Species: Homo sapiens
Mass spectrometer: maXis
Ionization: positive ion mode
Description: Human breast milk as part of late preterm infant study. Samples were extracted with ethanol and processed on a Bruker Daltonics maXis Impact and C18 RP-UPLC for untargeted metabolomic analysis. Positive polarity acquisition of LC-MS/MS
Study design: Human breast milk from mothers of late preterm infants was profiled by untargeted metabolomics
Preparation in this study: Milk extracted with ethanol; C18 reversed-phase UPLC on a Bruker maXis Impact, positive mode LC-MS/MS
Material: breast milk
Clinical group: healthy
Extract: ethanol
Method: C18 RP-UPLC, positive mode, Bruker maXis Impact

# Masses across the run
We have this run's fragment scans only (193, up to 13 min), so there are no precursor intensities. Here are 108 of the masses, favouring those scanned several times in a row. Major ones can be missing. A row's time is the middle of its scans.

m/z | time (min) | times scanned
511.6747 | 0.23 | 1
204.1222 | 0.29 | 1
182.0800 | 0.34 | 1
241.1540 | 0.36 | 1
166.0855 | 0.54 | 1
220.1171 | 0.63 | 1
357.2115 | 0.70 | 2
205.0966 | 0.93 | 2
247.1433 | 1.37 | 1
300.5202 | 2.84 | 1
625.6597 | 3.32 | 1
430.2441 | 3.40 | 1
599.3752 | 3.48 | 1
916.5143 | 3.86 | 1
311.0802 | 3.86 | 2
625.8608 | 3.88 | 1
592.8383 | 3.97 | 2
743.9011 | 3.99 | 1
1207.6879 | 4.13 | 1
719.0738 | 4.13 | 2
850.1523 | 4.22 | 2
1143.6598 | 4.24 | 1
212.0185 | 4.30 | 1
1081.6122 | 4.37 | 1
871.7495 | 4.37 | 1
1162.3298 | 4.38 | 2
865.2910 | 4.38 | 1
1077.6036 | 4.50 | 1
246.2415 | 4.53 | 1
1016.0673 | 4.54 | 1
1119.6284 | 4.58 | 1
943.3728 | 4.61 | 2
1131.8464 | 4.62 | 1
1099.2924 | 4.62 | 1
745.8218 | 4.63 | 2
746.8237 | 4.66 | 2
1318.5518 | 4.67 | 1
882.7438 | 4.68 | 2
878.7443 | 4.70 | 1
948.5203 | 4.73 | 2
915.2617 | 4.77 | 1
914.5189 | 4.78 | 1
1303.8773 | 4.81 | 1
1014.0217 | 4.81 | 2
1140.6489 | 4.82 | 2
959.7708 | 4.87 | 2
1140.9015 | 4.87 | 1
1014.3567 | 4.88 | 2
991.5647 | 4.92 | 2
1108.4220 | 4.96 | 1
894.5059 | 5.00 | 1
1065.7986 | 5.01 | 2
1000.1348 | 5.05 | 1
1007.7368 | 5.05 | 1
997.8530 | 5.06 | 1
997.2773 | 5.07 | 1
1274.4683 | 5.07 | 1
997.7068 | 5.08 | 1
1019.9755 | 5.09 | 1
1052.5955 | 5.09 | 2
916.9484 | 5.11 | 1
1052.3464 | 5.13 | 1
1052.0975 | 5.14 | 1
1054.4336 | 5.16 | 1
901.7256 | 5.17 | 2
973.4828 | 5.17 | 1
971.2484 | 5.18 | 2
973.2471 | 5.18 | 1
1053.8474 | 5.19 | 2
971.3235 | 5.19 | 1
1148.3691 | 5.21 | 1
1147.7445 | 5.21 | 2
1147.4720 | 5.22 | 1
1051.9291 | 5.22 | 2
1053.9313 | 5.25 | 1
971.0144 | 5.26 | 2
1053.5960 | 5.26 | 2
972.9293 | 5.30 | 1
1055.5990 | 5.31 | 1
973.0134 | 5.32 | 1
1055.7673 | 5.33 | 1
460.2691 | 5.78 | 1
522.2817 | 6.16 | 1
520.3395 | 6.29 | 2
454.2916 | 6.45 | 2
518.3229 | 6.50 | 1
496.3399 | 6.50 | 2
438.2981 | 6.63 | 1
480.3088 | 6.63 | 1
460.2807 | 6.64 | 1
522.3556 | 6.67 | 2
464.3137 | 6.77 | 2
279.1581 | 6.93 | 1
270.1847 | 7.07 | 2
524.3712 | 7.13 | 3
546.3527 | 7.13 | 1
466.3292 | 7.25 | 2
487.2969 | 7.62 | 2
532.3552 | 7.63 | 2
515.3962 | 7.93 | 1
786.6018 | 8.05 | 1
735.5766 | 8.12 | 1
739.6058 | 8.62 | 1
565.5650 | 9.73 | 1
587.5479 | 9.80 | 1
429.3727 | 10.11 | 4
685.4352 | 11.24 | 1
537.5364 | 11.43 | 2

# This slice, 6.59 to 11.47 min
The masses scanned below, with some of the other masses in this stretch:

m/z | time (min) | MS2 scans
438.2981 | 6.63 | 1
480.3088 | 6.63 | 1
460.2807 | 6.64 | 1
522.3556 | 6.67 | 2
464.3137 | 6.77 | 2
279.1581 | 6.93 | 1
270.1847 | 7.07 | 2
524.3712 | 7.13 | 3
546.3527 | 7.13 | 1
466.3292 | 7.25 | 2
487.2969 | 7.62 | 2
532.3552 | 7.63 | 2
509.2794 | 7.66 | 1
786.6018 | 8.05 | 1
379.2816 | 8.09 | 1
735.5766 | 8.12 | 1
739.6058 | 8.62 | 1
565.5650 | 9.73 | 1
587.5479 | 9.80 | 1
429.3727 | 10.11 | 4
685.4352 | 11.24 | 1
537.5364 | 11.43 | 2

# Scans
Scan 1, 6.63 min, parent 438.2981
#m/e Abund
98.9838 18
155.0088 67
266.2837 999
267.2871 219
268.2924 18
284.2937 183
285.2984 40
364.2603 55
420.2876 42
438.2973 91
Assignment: LPE O-16:1, C21H44NO6P, [M+H]+ (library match). The chain is known only by its carbons and double bonds.
Fragment ions:
  98.9838 H4O4P+
  155.0088 C3H8O5P+
  266.2837 C18H36N+
  284.2937 C18H38NO+
  364.2603 C18H39NO4P+ (loss of C3H6O2)
  420.2876 C21H43NO5P+ (loss of H2O)
  438.2973 C21H45NO6P+ precursor

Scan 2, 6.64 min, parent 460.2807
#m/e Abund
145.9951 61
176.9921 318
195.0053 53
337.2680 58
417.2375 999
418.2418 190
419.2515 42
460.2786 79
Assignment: Elutes with scan 1, and the two masses fit one molecule, C21H44NO6P, as [M+H]+ there and [M+Na]+ here. A weak lead: LPE O-16:1, C21H44NO6P, [M+Na]+. (p = 0.54).
Fragment ions:
  176.9921 C3H7NaO5P+
  337.2680 C19H38NaO3+
  417.2375 C19H39NaO6P+ (loss of C2H5N)
  460.2786 C21H44NNaO6P+ precursor

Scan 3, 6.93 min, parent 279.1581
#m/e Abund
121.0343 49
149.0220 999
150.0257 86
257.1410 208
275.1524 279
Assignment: Likely formula C16H22O4 ([M+H]+, ion C16H23O4+). (p = 0.86). Likely class: Benzene and substituted derivatives.
Chance of each structure for C16H22O4 [M+H]+:
  0.29 Dibutyl phthalate, CCCCOC(=O)c1ccccc1C(=O)OCCCC
  0.05 Diisobutyl phthalate, CC(C)COC(=O)c1ccccc1C(=O)OCC(C)C
  0.04 Octyl hydrogen phthalate, CCCCCCCCOC(=O)c1ccccc1C(=O)O
  0.62 something else
Fragment ions:
  149.0220 C8H5O3+

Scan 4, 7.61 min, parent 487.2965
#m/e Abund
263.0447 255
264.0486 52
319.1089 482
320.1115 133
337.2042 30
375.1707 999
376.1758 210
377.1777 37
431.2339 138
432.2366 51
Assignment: Tentatively CC(C)(C)c1cc2c(c(C(C)(C)C)c1)OP(=O)(O)Oc1c(cc(C(C)(C)C)cc1C(C)(C)C)C2 (C29H43O4P, [M+H]+). (p = 0.53).
Chance of each structure for C29H43O4P [M+H]+:
  0.53 CC(C)(C)c1cc2c(c(C(C)(C)C)c1)OP(=O)(O)Oc1c(cc(C(C)(C)C)cc1C(C)(C)C)C2
  0.04 CC(C)(C)c1ccc2c(C(C)(C)C)c1Cc1c(C(C)(C)C)ccc(c1C(C)(C)C)OP(=O)(O)O2
  0.04 COP1(=O)Oc2c(cc(C(C)(C)C)cc2C(C)(C)C)-c2cc(C(C)(C)C)cc(C(C)(C)C)c2O1
  0.04 CC(C)(C)c1cc2c(c(C(C)(C)C)c1)Cc1c(cc(C(C)(C)C)cc1C(C)(C)C)OP(=O)(O)O2
  0.35 something else
Fragment ions:
  263.0447 C13H12O4P+
  319.1089 C17H20O4P+
  375.1707 C21H28O4P+
  431.2339 C25H36O4P+ (loss of C4H8)

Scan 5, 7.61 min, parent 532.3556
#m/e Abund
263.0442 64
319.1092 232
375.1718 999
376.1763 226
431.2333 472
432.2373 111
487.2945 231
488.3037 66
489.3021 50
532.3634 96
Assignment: Neutral losses: C2H7N to 487.2945. Tentative formulas, best first: C31H51NO4P+ 0.58. Top candidate: [M+H]+ of C31H50NO4P. Under C31H51NO4P+: assigned product ions: 487.2945 C29H44O4P+, 431.2333 C25H36O4P+, 375.1718 C21H28O4P+, 319.1092 C17H20O4P+, 263.0442 C13H12O4P+.

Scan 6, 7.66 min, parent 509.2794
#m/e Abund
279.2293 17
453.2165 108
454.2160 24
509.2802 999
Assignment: Appears at about the same time as scan 4, and together they fit one molecule, C29H43O4P, as [M+H]+ there and [M+Na]+ here. Tentatively CC(C)(C)c1cc2c(c(C(C)(C)C)c1)OP(=O)(O)Oc1c(cc(C(C)(C)C)cc1C(C)(C)C)C2 (C29H43O4P, [M+Na]+). This ion alone may not settle the call. (p = 0.56).
Fragment ions:
  453.2165 C25H35NaO4P+ (loss of C4H8)
  509.2802 C29H43NaO4P+ precursor

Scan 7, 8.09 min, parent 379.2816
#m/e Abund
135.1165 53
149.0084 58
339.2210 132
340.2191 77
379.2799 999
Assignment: Ion formula C21H40NaO4+; adduct and structure open. This ion alone may not settle the call.

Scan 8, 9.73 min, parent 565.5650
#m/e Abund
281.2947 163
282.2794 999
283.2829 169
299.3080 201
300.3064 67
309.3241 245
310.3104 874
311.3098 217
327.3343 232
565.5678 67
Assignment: [M+H]+ of C36H72N2O2; probably N-[2-(hexadecanoylamino)ethyl]octadecanamide, CCCCCCCCCCCCCCCCCC(=O)NCCNC(=O)CCCCCCCCCCCCCCC or a near isomer. (p = 0.73). Likely class: Fatty Acyls.
Fragment ions:
  281.2947 C18H37N2+
  282.2794 C18H36NO+
  309.3241 C20H41N2+
  310.3104 C20H40NO+
  327.3343 C20H43N2O+
  565.5678 C36H73N2O2+ precursor

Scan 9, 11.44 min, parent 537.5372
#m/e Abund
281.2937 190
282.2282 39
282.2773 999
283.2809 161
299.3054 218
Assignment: [M+H]+ of C34H68N2O2; a weak lead is N-[2-(hexadecanoylamino)ethyl]hexadecanamide, CCCCCCCCCCCCCCCC(=O)NCCNC(=O)CCCCCCCCCCCCCCC or something close to it. (p = 0.68). Likely class: Fatty Acyls.
Fragment ions:
  281.2937 C18H37N2+
  282.2773 C18H36NO+
  299.3054 C18H39N2O+

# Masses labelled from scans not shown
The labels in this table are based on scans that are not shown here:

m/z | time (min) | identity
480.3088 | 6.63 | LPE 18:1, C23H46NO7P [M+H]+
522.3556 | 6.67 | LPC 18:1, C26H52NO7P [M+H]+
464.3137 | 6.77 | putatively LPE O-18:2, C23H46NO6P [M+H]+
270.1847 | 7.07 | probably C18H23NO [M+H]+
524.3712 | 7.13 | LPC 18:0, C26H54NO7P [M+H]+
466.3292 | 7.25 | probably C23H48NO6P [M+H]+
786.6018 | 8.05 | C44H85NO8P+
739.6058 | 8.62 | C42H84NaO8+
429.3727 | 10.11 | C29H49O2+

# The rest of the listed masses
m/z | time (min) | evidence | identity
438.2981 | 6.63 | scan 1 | putatively LPE O-16:1, C21H44NO6P [M+H]+
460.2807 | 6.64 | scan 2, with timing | probably [M+Na]+ of the molecule that gives 438.2981 (putatively LPE O-16:1)
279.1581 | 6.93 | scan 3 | probably C16H22O4 [M+H]+
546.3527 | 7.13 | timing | probably [M+Na]+ of the molecule that gives 524.3712 (LPC 18:0)
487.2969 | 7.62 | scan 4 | tentatively CC(C)(C)c1cc2c(c(C(C)(C)C)c1)OP(=O)(O)Oc1c(cc(C(C)(C)C)cc1C(C)(C)C)C2, C29H43O4P [M+H]+, usually a lab contaminant
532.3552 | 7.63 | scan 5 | unknown
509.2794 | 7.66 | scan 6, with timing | probably [M+Na]+ of the molecule that gives 487.2969 (C29H43O4P), usually a lab contaminant
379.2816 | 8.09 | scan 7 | probably C21H40NaO4+
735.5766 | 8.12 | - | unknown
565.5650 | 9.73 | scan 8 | likely N-[2-(hexadecanoylamino)ethyl]octadecanamide or an isomer, C36H72N2O2 [M+H]+, usually a lab contaminant
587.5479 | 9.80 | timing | probably [M+Na]+ of the molecule that gives 565.5650 (likely N-[2-(hexadecanoylamino)ethyl]octadecanamide or an isomer), usually a lab contaminant
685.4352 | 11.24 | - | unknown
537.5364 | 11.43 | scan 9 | tentatively N-[2-(hexadecanoylamino)ethyl]hexadecanamide or an isomer, C34H68N2O2 [M+H]+, usually a lab contaminant

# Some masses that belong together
- At 6.63 min, 2 masses probably come from one molecule, putatively LPE O-16:1 (C21H44NO6P): 438.2981 [M+H]+ and 460.2807 [M+Na]+.
- At 7.13 min, 2 masses probably come from one molecule, LPC 18:0 (C26H54NO7P): 524.3712 [M+H]+ and 546.3527 [M+Na]+.
- At 7.62 min, 2 masses probably come from one molecule, tentatively CC(C)(C)c1cc2c(c(C(C)(C)C)c1)OP(=O)(O)Oc1c(cc(C(C)(C)C)cc1C(C)(C)C)C2 (C29H43O4P), usually a lab contaminant: 487.2969 [M+H]+ and 509.2794 [M+Na]+.
- At 9.73 min, 2 masses probably come from one molecule, likely N-[2-(hexadecanoylamino)ethyl]octadecanamide or an isomer (C36H72N2O2), usually a lab contaminant: 565.5650 [M+H]+ and 587.5479 [M+Na]+.